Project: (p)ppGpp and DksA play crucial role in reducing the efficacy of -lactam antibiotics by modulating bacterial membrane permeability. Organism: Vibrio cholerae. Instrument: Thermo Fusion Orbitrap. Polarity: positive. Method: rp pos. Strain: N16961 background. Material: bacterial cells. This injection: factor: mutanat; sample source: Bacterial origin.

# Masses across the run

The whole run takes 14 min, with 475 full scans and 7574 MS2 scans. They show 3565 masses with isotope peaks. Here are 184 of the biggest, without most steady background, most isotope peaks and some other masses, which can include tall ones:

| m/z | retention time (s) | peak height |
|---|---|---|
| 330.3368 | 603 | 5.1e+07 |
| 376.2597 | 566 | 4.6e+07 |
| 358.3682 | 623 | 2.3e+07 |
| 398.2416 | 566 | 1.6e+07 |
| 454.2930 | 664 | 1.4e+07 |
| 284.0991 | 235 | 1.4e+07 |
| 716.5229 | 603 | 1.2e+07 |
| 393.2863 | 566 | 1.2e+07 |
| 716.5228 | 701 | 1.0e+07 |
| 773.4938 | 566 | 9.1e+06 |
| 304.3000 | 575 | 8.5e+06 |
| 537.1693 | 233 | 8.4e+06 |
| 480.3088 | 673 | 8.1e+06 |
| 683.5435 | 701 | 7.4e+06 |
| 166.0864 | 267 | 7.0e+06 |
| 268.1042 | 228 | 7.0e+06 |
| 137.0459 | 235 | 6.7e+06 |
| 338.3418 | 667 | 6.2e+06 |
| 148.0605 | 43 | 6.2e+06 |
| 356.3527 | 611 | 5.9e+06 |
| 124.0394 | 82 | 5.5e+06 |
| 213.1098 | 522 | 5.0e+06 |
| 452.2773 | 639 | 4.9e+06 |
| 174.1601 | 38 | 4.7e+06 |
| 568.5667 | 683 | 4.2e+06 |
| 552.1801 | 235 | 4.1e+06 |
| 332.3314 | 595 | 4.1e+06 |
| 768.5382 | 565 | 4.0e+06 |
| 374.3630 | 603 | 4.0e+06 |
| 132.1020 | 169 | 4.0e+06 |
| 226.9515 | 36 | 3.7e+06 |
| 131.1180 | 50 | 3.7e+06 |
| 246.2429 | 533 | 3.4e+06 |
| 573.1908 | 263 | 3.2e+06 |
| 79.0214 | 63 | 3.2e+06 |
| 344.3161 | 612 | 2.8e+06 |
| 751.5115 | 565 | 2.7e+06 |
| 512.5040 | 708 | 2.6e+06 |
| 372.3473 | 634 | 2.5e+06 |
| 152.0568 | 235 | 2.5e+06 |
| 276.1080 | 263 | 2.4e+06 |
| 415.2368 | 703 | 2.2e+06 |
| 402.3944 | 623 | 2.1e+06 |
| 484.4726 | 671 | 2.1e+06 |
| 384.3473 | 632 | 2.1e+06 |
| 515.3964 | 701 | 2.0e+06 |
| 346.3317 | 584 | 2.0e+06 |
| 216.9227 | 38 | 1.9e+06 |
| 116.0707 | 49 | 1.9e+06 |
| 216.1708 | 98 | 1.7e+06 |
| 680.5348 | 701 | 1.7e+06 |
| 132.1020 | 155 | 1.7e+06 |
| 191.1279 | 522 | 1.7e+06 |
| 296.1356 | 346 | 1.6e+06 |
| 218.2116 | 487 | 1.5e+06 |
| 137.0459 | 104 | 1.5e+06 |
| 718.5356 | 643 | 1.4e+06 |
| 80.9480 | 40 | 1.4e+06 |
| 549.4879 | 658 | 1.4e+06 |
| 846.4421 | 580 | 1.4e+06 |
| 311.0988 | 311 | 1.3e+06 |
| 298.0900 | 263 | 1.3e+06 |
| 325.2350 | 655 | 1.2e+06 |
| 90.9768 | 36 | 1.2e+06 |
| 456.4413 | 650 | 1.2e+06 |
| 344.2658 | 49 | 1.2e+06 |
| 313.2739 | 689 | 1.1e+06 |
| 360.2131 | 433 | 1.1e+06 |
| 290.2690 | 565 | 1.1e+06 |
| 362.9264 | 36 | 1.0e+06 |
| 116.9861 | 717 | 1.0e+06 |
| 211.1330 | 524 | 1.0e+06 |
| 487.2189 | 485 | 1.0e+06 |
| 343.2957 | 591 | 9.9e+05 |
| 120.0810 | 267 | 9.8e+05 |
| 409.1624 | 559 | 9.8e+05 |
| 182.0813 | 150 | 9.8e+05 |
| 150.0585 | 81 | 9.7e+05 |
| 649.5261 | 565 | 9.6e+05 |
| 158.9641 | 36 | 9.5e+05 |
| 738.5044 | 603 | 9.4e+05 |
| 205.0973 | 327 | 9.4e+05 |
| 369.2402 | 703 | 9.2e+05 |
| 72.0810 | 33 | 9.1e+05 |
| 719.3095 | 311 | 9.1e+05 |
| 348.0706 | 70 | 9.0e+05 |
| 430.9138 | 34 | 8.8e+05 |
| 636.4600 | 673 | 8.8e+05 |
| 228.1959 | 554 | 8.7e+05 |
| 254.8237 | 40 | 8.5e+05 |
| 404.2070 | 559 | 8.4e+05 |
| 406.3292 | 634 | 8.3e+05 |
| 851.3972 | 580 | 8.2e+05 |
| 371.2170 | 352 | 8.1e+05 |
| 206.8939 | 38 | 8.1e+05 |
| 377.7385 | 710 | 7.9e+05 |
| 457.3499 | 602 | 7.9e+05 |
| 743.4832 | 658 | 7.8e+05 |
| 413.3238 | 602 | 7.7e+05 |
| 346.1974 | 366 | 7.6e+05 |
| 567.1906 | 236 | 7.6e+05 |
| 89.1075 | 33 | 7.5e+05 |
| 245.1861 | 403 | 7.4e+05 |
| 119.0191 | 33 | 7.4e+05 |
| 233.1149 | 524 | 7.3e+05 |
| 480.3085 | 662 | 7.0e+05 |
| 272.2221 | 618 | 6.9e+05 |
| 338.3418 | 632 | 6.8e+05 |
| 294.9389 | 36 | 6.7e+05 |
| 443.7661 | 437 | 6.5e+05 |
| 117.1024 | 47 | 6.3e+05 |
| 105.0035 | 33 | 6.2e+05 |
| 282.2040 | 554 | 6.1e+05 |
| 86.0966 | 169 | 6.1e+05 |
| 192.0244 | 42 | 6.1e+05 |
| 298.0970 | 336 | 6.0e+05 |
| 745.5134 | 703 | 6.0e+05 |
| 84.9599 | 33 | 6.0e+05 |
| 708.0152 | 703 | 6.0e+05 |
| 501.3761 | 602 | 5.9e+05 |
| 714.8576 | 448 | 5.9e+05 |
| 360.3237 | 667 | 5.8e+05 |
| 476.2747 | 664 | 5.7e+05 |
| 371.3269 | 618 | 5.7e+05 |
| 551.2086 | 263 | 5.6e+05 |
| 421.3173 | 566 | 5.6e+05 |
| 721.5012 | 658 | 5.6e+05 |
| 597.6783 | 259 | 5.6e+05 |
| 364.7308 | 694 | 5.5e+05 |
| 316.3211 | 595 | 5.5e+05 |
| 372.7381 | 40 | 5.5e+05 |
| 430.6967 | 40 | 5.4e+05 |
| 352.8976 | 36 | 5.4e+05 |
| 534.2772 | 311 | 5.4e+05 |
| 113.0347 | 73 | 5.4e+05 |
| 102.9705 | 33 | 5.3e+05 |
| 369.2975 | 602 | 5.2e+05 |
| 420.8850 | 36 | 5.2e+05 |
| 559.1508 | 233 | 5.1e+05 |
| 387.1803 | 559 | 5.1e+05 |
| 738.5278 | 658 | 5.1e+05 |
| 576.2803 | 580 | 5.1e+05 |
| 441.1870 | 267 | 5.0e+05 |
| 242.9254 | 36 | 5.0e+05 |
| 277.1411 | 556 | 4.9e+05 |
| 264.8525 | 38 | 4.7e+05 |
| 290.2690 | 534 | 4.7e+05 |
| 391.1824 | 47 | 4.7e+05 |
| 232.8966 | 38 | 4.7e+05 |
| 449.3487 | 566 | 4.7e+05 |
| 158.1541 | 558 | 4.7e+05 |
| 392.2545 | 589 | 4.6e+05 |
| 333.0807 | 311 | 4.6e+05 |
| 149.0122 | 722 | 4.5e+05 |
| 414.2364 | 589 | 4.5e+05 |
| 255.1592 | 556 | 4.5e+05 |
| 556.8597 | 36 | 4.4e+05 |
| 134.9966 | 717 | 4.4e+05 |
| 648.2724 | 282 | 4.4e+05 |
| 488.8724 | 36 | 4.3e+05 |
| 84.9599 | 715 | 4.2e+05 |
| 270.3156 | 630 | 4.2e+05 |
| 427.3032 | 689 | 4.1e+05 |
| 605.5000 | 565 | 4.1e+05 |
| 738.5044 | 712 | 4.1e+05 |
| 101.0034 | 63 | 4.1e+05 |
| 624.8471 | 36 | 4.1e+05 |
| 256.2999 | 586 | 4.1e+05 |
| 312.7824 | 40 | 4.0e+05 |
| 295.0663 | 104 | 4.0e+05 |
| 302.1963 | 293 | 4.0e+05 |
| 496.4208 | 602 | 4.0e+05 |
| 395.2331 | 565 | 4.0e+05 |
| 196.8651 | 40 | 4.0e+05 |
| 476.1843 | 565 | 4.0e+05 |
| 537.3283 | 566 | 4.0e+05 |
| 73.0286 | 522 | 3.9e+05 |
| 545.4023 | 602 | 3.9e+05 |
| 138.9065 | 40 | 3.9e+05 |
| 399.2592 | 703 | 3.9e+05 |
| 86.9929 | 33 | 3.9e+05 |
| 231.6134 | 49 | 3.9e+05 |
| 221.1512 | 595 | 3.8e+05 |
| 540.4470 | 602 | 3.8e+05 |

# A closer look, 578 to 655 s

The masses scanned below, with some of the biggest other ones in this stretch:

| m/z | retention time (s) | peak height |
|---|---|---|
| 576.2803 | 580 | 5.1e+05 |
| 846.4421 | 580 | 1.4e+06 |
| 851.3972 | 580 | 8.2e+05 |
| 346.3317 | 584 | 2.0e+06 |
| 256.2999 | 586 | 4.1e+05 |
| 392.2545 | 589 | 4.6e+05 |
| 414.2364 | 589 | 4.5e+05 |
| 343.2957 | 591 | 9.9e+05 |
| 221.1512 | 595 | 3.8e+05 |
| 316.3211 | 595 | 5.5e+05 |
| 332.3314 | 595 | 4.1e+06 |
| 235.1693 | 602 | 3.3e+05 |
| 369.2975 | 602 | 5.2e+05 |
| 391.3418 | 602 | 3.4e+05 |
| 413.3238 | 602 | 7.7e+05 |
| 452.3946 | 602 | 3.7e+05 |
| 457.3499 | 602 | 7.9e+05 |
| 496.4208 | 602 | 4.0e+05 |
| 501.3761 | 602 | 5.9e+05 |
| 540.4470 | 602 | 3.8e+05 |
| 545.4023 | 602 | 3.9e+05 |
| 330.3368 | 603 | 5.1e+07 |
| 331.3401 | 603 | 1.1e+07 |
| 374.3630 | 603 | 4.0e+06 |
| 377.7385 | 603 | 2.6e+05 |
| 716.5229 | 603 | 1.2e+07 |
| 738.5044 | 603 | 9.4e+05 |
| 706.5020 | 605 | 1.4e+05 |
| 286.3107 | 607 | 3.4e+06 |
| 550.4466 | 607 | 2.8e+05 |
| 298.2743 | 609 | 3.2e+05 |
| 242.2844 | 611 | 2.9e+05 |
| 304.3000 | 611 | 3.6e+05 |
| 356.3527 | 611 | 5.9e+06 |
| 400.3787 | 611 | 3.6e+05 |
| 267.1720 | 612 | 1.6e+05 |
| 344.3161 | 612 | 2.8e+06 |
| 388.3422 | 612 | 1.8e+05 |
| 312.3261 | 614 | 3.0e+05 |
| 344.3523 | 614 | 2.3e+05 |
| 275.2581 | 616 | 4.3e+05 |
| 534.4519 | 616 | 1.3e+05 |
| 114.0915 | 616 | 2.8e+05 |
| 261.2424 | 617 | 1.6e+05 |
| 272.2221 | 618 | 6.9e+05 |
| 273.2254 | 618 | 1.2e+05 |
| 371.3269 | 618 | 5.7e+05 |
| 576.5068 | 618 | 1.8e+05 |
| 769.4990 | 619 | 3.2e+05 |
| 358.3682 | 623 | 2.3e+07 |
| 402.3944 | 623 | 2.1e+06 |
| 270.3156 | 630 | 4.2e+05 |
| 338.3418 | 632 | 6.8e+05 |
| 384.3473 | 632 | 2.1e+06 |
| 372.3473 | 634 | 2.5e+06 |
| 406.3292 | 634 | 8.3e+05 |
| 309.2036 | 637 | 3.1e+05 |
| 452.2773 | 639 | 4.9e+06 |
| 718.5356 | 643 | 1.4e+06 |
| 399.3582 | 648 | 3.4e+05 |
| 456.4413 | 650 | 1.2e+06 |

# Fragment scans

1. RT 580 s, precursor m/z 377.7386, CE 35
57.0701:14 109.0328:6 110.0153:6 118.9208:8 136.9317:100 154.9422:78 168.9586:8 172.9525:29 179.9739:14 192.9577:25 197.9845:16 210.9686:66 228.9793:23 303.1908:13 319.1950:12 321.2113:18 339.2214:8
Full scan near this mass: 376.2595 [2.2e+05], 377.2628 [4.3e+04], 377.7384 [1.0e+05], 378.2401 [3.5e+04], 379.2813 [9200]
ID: Reads as inorganic or metal-containing ion. Estimated probability 0.80.

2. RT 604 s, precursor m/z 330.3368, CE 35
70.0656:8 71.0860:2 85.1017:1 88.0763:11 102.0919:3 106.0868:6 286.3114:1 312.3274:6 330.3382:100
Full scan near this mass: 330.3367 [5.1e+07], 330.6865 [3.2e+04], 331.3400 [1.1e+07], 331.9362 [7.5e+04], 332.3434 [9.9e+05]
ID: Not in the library, but it fragments like 2,2'-(Tetradecylimino)diethanol (CCCCCCCCCCCCCCN(CCO)CCO) offset by +28.0313 = +C2H4. Likely C20H43NO2, observed as [M+H]+. Likely change: C2H4 more (chain two carbons longer, or two methyls). The formula is firmer than the structure.
Fragment ions: m/z 70.0656 C4H8N+; m/z 71.0860 C5H11+; m/z 85.1017 C6H13+; m/z 88.0763 C4H10NO+; m/z 102.0919 C5H12NO+; m/z 106.0868 C4H12NO2+; m/z 286.3114 C18H40NO+ loss of C2H4O; m/z 312.3274 C20H42NO+ loss of H2O; m/z 330.3382 C20H44NO2+ (precursor)

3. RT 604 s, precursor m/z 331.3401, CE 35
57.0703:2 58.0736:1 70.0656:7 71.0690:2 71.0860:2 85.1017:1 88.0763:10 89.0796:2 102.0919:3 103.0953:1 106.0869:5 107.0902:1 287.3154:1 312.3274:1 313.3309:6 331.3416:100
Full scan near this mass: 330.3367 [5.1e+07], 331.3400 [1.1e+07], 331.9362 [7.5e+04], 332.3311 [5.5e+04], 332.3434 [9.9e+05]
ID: The ion is C20H44NO2+. What was isolated is the M+1 isotope of that ion. Estimated probability 0.98.

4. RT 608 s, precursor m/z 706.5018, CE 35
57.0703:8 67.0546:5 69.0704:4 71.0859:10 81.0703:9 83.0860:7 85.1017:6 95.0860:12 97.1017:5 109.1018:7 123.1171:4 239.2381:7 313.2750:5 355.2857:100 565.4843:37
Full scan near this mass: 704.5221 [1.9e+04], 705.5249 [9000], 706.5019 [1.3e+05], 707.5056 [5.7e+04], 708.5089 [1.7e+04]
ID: Ion formula probably C37H73NO9P+. Estimated probability 0.74.
Fragment ions: m/z 57.0703 C4H9+; m/z 67.0546 C5H7+; m/z 69.0704 C5H9+; m/z 71.0859 C5H11+; m/z 81.0703 C6H9+; m/z 83.0860 C6H11+; m/z 85.1017 C6H13+; m/z 95.0860 C7H11+; m/z 97.1017 C7H13+; m/z 109.1018 C8H13+; m/z 239.2381 C16H31O+; m/z 313.2750 C19H37O3+; m/z 355.2857 C21H39O4+; m/z 565.4843 C35H65O5+

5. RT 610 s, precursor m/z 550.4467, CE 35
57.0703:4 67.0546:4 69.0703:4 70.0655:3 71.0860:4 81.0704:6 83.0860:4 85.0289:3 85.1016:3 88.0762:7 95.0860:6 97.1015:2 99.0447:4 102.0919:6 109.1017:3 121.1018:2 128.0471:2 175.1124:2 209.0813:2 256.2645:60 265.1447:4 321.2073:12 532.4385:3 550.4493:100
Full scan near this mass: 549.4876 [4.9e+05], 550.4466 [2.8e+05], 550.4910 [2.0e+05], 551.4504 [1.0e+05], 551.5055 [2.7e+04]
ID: Ion formula probably C33H60NO5+. Estimated probability 0.54.
Fragment ions: m/z 57.0703 C4H9+; m/z 67.0546 C5H7+; m/z 69.0703 C5H9+; m/z 70.0655 C4H8N+; m/z 71.0860 C5H11+; m/z 81.0704 C6H9+; m/z 83.0860 C6H11+; m/z 85.0289 C4H5O2+; m/z 85.1016 C6H13+; m/z 88.0762 C4H10NO+; m/z 95.0860 C7H11+; m/z 99.0447 C5H7O2+; m/z 102.0919 C5H12NO+; m/z 109.1017 C8H13+; m/z 256.2645 C16H34NO+; m/z 265.1447 C15H21O4+; m/z 321.2073 C19H29O4+; m/z 532.4385 C33H58NO4+ loss of H2O; m/z 550.4493 C33H60NO5+ (precursor)

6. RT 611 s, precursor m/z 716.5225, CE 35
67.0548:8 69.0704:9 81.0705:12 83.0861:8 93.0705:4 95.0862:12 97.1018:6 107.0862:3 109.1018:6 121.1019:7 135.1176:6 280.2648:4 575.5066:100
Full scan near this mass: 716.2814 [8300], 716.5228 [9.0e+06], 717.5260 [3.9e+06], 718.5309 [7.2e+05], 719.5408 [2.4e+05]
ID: Lipid: PE 34:2 (C39H74NO8P, [M+H]+). Only the total of carbons and double bonds is known.
Fragment ions: m/z 67.0548 C5H7+; m/z 69.0704 C5H9+; m/z 81.0705 C6H9+; m/z 83.0861 C6H11+; m/z 93.0705 C7H9+; m/z 95.0862 C7H11+; m/z 97.1018 C7H13+; m/z 109.1018 C8H13+; m/z 121.1019 C9H13+; m/z 135.1176 C10H15+; m/z 575.5066 C37H67O4+

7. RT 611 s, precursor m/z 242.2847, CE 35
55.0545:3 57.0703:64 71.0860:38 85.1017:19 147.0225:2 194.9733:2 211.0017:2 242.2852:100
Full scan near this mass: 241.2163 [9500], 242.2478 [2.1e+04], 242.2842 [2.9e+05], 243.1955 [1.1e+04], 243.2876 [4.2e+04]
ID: The ion is C16H36N+. Estimated probability 1.00.
Fragment ions: m/z 55.0545 C4H7+; m/z 57.0703 C4H9+; m/z 71.0860 C5H11+; m/z 85.1017 C6H13+; m/z 242.2852 C16H36N+ (precursor)

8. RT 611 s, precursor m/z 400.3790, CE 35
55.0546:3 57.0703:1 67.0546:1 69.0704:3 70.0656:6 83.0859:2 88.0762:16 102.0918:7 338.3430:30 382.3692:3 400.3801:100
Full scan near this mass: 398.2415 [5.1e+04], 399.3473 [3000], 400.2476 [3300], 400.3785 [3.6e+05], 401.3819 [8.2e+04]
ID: Ion C24H50NO3+, likely [M+H]+ of C24H49NO3; structure open. Estimated probability 0.73.
Fragment ions: m/z 55.0546 C4H7+; m/z 69.0704 C5H9+; m/z 70.0656 C4H8N+; m/z 83.0859 C6H11+; m/z 88.0762 C4H10NO+; m/z 102.0918 C5H12NO+; m/z 338.3430 C22H44NO+ loss of C2H6O2; m/z 382.3692 C24H48NO2+ loss of H2O; m/z 400.3801 C24H50NO3+ (precursor)
Structure candidates, most likely first: CCCCCCCCC=CCCCCCCCCN(CCO)CCOCCO as [M+H]+, p=0.34; tris(2-hydroxyethyl)-[(Z)-octadec-9-enyl]azanium, CCCCCCCCC=CCCCCCCCC[N+](CCO)(CCO)CCO as [M]+, p=0.04; something else, p=0.62

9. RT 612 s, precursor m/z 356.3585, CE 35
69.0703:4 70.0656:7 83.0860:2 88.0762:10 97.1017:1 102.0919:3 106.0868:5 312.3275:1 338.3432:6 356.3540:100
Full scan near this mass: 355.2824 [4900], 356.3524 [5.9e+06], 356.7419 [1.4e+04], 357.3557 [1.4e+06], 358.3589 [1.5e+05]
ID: Low-mass fragments fit 106.0868 C4H12NO2+, 102.0919 C5H12NO+, 97.1017 C7H13+, 88.0762 C4H10NO+, 83.0860 C6H11+, 70.0656 C4H8N+, 69.0703 C5H9+. Formula: undetermined. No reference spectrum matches.

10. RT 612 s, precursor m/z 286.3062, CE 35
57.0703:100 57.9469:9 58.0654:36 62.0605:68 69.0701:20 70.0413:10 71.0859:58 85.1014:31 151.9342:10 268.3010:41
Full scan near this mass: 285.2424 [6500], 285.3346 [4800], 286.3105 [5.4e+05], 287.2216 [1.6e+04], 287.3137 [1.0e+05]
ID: Low-mass fragments fit 85.1014 C6H13+, 71.0859 C5H11+, 69.0701 C5H9+, 62.0605 C2H8NO+, 58.0654 C3H8N+, 57.0703 C4H9+. Formula: undetermined. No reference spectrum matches.

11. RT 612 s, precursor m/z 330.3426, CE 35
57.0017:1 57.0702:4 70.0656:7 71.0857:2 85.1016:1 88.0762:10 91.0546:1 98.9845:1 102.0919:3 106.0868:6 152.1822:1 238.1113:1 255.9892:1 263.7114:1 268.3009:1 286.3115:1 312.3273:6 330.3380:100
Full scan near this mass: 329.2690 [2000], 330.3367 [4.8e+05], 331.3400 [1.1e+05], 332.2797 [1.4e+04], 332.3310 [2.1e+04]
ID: Low-mass fragments fit 106.0868 C4H12NO2+, 102.0919 C5H12NO+, 91.0546 C7H7+, 88.0762 C4H10NO+, 85.1016 C6H13+, 71.0857 C5H11+, 70.0656 C4H8N+, 57.0702 C4H9+. Formula: undetermined. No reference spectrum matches.

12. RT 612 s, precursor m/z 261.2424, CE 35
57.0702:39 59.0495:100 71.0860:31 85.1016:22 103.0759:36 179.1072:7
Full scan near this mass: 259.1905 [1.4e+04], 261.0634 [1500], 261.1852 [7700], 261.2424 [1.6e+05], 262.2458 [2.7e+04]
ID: Ion C15H33O3+, likely [M+H]+ of C15H32O3; structure open. Estimated probability 0.97.
Fragment ions: m/z 57.0702 C4H9+; m/z 59.0495 C3H7O+; m/z 71.0860 C5H11+; m/z 85.1016 C6H13+; m/z 103.0759 C5H11O2+
Structure candidates for C15H32O3 [M+H]+, most likely first: 1-[2-(2-methoxyethoxy)ethoxy]decane, CCCCCCCCCCOCCOCCOC, p=0.45; something else, p=0.55

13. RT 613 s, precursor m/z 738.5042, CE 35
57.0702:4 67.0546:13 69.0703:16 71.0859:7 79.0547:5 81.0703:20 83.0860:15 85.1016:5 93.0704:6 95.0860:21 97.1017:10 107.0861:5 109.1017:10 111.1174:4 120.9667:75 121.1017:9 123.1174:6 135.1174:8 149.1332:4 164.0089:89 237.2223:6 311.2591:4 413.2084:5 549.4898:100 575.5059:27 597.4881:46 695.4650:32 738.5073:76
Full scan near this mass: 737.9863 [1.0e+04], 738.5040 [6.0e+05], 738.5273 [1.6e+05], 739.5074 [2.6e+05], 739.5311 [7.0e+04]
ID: Appears at about the same time as scan 6, and together they fit one molecule, C39H74NO8P, as [M+H]+ there and [M+Na]+ here. So this ion is probably C39H74NNaO8P+.
Fragment ions: m/z 57.0702 C4H9+; m/z 67.0546 C5H7+; m/z 69.0703 C5H9+; m/z 71.0859 C5H11+; m/z 79.0547 C6H7+; m/z 81.0703 C6H9+; m/z 83.0860 C6H11+; m/z 85.1016 C6H13+; m/z 93.0704 C7H9+; m/z 95.0860 C7H11+; m/z 97.1017 C7H13+; m/z 107.0861 C8H11+; m/z 109.1017 C8H13+; m/z 121.1017 C9H13+; m/z 123.1174 C9H15+; m/z 135.1174 C10H15+; m/z 164.0089 C2H8NNaO4P+; m/z 237.2223 C16H29O+; m/z 311.2591 C19H35O3+; m/z 413.2084 C19H35NaO6P+; m/z 575.5059 C37H67O4+; m/z 597.4881 C37H66NaO4+; m/z 695.4650 C37H69NaO8P+ loss of C2H5N; m/z 738.5073 C39H74NNaO8P+ (precursor)

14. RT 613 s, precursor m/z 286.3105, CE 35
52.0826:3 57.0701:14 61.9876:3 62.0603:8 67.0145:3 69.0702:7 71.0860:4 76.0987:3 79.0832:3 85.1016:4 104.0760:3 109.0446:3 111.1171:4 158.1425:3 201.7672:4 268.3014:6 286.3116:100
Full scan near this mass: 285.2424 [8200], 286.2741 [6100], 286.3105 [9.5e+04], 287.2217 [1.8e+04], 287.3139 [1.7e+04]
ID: The ion is C18H40NO+. Estimated probability 0.98.
Fragment ions: m/z 57.0701 C4H9+; m/z 62.0603 C2H8NO+; m/z 69.0702 C5H9+; m/z 71.0860 C5H11+; m/z 85.1016 C6H13+; m/z 111.1171 C8H15+; m/z 268.3014 C18H38N+ loss of H2O; m/z 286.3116 C18H40NO+ (precursor)

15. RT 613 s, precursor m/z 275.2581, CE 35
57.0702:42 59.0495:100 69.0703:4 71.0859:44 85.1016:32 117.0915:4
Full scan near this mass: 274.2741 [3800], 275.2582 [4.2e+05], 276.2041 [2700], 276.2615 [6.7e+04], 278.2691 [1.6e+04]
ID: Ion C16H35O3+, likely [M+H]+ of C16H34O3; structure open. Estimated probability 0.99.
Fragment ions: m/z 57.0702 C4H9+; m/z 59.0495 C3H7O+; m/z 69.0703 C5H9+; m/z 71.0859 C5H11+; m/z 85.1016 C6H13+
Structure candidates for C16H34O3 [M+H]+, most likely first: 1-(1-decoxypropan-2-yloxy)propan-2-ol, CCCCCCCCCCOCC(C)OCC(C)O, p=0.11; CC(C)CCCC(C)CCOCC(C)OCC(C)O (in silico), p=0.08; something else, p=0.81

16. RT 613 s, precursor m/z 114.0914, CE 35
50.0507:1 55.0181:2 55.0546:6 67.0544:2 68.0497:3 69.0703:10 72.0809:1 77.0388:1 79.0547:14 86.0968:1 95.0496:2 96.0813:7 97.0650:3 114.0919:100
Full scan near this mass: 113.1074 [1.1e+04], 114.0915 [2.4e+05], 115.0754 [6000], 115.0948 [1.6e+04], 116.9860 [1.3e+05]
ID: The ion is C6H12NO+. Estimated probability 1.00.
Fragment ions: m/z 55.0181 C3H3O+ loss of C3H9N; m/z 55.0546 C4H7+ loss of C2H5NO; m/z 67.0544 C5H7+ loss of CH5NO; m/z 68.0497 C4H6N+ loss of C2H6O; m/z 69.0703 C5H9+ loss of CH3NO; m/z 72.0809 C4H10N+ loss of C2H2O; m/z 79.0547 C6H7+ loss of H2O + NH3; m/z 86.0968 C5H12N+ loss of CO; m/z 96.0813 C6H10N+ loss of H2O; m/z 97.0650 C6H9O+ loss of NH3; m/z 114.0919 C6H12NO+ (precursor)

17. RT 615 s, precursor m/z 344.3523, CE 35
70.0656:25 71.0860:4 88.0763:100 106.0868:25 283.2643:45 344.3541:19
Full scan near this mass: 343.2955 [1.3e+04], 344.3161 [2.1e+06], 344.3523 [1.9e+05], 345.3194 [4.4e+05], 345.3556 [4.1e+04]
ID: The ion is C21H46NO2+. Estimated probability 1.00.

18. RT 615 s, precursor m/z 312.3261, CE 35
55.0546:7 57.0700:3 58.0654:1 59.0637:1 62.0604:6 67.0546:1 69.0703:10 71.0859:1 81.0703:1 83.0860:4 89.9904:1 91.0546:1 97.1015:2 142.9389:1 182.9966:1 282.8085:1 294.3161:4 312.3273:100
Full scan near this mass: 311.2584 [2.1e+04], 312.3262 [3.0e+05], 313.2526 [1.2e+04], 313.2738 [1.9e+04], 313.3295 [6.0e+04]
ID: The ion is C20H42NO+. Estimated probability 1.00.
Fragment ions: m/z 55.0546 C4H7+; m/z 57.0700 C4H9+; m/z 58.0654 C3H8N+; m/z 62.0604 C2H8NO+; m/z 67.0546 C5H7+; m/z 69.0703 C5H9+; m/z 71.0859 C5H11+; m/z 81.0703 C6H9+; m/z 83.0860 C6H11+; m/z 97.1015 C7H13+; m/z 294.3161 C20H40N+ loss of H2O; m/z 312.3273 C20H42NO+ (precursor)

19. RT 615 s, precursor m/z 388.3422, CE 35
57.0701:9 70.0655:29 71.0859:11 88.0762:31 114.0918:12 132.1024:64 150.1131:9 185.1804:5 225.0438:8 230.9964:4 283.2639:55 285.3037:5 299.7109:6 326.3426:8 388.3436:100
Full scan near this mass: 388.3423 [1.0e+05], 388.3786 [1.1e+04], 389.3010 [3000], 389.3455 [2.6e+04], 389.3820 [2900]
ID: The ion is C22H46NO4+. Estimated probability 1.00.
Fragment ions: m/z 57.0701 C4H9+; m/z 70.0655 C4H8N+; m/z 71.0859 C5H11+; m/z 88.0762 C4H10NO+; m/z 114.0918 C6H12NO+; m/z 132.1024 C6H14NO2+; m/z 150.1131 C6H16NO3+; m/z 283.2639 C18H35O2+; m/z 326.3426 C21H44NO+ loss of CH2O3; m/z 388.3436 C22H46NO4+ (precursor)

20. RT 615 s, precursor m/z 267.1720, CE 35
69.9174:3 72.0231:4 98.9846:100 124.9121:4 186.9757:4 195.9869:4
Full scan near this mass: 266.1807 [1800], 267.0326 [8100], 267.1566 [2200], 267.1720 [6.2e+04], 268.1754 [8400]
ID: The ion is C12H28O4P+. Estimated probability 1.00. Class: Organic phosphoric acids and derivatives.
Fragment ions: m/z 98.9846 H4O4P+
Structure candidates for C12H27O4P [M+H]+, most likely first: Tributyl phosphate, CCCCOP(=O)(OCCCC)OCCCC, p=0.30; Triisobutyl phosphate, CC(C)COP(=O)(OCC(C)C)OCC(C)C, p=0.05; something else, p=0.65

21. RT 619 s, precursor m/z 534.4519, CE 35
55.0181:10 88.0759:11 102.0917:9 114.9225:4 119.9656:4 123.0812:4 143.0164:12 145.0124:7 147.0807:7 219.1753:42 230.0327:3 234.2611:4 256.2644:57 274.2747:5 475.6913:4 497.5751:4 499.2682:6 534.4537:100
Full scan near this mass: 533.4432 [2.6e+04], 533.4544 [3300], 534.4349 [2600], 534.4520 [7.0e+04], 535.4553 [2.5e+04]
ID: Ion formula probably C33H60NO4+. Estimated probability 0.52.
Fragment ions: m/z 55.0181 C3H3O+; m/z 88.0759 C4H10NO+; m/z 102.0917 C5H12NO+; m/z 123.0812 C8H11O+; m/z 147.0807 C10H11O+; m/z 219.1753 C15H23O+; m/z 256.2644 C16H34NO+; m/z 274.2747 C16H36NO2+; m/z 534.4537 C33H60NO4+ (precursor)

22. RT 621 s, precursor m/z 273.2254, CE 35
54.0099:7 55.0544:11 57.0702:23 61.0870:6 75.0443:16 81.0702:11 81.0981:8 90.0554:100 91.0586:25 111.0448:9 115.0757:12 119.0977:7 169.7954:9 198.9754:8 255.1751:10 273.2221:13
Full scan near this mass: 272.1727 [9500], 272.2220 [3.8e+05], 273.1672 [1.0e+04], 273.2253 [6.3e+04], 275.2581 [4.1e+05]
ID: Tentatively the lipid FA 12:0 amide of alanine (C15H29NO3, [M+H]+). What was isolated is the M+1 isotope of that ion. Estimated probability 0.62.

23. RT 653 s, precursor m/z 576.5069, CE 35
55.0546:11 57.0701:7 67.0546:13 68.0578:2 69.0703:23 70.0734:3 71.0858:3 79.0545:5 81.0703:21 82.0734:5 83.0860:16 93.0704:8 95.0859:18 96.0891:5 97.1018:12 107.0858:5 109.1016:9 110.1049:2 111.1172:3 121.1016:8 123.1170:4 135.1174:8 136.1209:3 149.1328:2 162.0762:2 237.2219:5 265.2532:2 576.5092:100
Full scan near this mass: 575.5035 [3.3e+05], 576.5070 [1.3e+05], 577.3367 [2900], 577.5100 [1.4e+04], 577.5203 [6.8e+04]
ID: Low-mass fragments fit 149.1328 C11H17+, 135.1174 C10H15+, 123.1170 C9H15+, 121.1016 C9H13+, 111.1172 C8H15+, 109.1016 C8H13+, 107.0858 C8H11+, 97.1018 C7H13+, 95.0859 C7H11+, 93.0704 C7H9+, 83.0860 C6H11+, 81.0703 C6H9+, 79.0545 C6H7+, 71.0858 C5H11+, 69.0703 C5H9+, 67.0546 C5H7+, 57.0701 C4H9+, 55.0546 C4H7+. Formula: undetermined. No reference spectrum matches.

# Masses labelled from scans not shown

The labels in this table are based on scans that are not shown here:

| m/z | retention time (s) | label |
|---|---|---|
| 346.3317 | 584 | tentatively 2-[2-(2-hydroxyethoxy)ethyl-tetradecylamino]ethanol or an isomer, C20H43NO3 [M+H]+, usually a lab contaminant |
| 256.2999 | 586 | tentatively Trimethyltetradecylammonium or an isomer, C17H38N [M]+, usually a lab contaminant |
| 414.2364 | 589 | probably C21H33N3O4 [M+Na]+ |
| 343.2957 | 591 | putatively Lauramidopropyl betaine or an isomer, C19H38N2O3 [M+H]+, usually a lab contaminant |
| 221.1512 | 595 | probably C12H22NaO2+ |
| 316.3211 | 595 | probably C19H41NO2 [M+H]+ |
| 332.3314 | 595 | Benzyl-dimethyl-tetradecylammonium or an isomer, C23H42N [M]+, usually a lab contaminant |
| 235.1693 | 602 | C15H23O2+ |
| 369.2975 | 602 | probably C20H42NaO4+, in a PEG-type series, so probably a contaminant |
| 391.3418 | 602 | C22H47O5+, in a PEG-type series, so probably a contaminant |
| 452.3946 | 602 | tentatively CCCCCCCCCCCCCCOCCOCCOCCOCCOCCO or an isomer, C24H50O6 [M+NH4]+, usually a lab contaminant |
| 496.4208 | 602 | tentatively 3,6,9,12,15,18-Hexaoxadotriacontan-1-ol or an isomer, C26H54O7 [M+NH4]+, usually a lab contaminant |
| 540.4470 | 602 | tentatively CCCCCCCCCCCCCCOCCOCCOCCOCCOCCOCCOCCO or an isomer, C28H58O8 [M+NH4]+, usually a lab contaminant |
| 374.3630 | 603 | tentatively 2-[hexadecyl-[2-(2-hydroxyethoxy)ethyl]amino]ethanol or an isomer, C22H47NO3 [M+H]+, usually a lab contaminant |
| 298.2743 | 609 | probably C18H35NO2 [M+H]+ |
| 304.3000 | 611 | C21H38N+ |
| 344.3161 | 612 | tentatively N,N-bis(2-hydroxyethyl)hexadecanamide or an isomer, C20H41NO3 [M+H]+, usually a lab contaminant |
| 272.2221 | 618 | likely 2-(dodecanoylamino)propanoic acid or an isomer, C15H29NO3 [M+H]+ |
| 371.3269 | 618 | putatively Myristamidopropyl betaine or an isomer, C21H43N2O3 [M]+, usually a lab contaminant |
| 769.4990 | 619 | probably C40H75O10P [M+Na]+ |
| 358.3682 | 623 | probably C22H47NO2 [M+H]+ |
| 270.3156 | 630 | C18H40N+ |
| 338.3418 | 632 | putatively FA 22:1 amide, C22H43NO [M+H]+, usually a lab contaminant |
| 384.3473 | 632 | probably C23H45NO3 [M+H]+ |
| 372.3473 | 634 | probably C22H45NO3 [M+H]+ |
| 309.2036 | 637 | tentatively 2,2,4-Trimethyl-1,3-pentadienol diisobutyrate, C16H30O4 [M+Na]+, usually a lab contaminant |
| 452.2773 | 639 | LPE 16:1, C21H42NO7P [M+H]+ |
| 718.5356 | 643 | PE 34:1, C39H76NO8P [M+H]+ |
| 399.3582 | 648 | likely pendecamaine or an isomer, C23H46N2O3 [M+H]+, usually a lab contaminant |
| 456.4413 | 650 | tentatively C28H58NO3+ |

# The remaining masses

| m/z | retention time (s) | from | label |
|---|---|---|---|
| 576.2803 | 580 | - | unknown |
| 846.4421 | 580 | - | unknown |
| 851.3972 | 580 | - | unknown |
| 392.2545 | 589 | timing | probably [M+H]+ of the molecule that gives 414.2364 (C21H33N3O4) |
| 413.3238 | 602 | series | probably an ethoxylated polymer, in a series 44.026 Da apart in neutral mass |
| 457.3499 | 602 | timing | probably [M+Na]+ of the molecule that gives 452.3946 (tentatively CCCCCCCCCCCCCCOCCOCCOCCOCCOCCO or an isomer), usually a lab contaminant |
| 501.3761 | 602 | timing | probably [M+Na]+ of the molecule that gives 496.4208 (tentatively 3,6,9,12,15,18-Hexaoxadotriacontan-1-ol or an isomer), usually a lab contaminant |
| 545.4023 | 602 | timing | probably [M+Na]+ of the molecule that gives 540.4470 (tentatively CCCCCCCCCCCCCCOCCOCCOCCOCCOCCOCCOCCO or an isomer), usually a lab contaminant |
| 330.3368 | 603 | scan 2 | probably C20H43NO2 [M+H]+ |
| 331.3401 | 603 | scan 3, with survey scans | probably an isotope peak of 330.3368 |
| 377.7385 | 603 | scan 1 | probably an inorganic or metal-containing ion |
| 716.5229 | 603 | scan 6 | PE 34:2, C39H74NO8P [M+H]+ |
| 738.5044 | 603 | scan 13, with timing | probably [M+Na]+ of the molecule that gives 716.5229 (PE 34:2) |
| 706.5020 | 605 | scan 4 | tentatively C37H73NO9P+ |
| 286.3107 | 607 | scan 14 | C18H40NO+ |
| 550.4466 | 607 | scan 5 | tentatively C33H60NO5+ |
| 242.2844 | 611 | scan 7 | C16H36N+ |
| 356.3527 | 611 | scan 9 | unknown |
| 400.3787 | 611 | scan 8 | probably C24H49NO3 [M+H]+ |
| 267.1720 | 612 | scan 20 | C12H28O4P+ |
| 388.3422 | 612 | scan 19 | C22H46NO4+ |
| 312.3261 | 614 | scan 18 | C20H42NO+ |
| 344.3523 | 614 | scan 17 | C21H46NO2+ |
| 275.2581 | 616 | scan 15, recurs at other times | probably C16H34O3 [M+H]+ (perhaps background, or a peak's tail) |
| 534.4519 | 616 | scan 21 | tentatively C33H60NO4+ |
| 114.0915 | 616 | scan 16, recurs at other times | C6H12NO+ (perhaps background, or a peak's tail) |
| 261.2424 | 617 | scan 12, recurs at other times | probably C15H32O3 [M+H]+ (perhaps background, or a peak's tail) |
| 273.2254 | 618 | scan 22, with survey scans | probably an isotope peak of 272.2221 |
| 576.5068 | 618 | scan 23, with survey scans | probably an isotope peak of 575.5034 |
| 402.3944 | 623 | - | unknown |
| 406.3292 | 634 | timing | probably [M+Na]+ of the molecule that gives 384.3473 (C23H45NO3) |

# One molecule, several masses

- At 589 s, 2 masses probably come from one molecule, C21H33N3O4: 414.2364 [M+Na]+ and 392.2545 [M+H]+.
- At 602 s, 2 masses probably come from one molecule, tentatively 3,6,9,12,15,18-Hexaoxadotriacontan-1-ol or an isomer (C26H54O7), usually a lab contaminant: 496.4208 [M+NH4]+ and 501.3761 [M+Na]+.
- At 602 s, 2 masses probably come from one molecule, tentatively CCCCCCCCCCCCCCOCCOCCOCCOCCOCCOCCOCCO or an isomer (C28H58O8), usually a lab contaminant: 540.4470 [M+NH4]+ and 545.4023 [M+Na]+.
- At 602 s, 2 masses probably come from one molecule, tentatively CCCCCCCCCCCCCCOCCOCCOCCOCCOCCO or an isomer (C24H50O6), usually a lab contaminant: 452.3946 [M+NH4]+ and 457.3499 [M+Na]+.
- At 603 s, 2 masses probably come from one molecule, PE 34:2 (C39H74NO8P): 716.5229 [M+H]+ and 738.5044 [M+Na]+.
- At 632 s, 2 masses probably come from one molecule, C23H45NO3: 384.3473 [M+H]+ and 406.3292 [M+Na]+.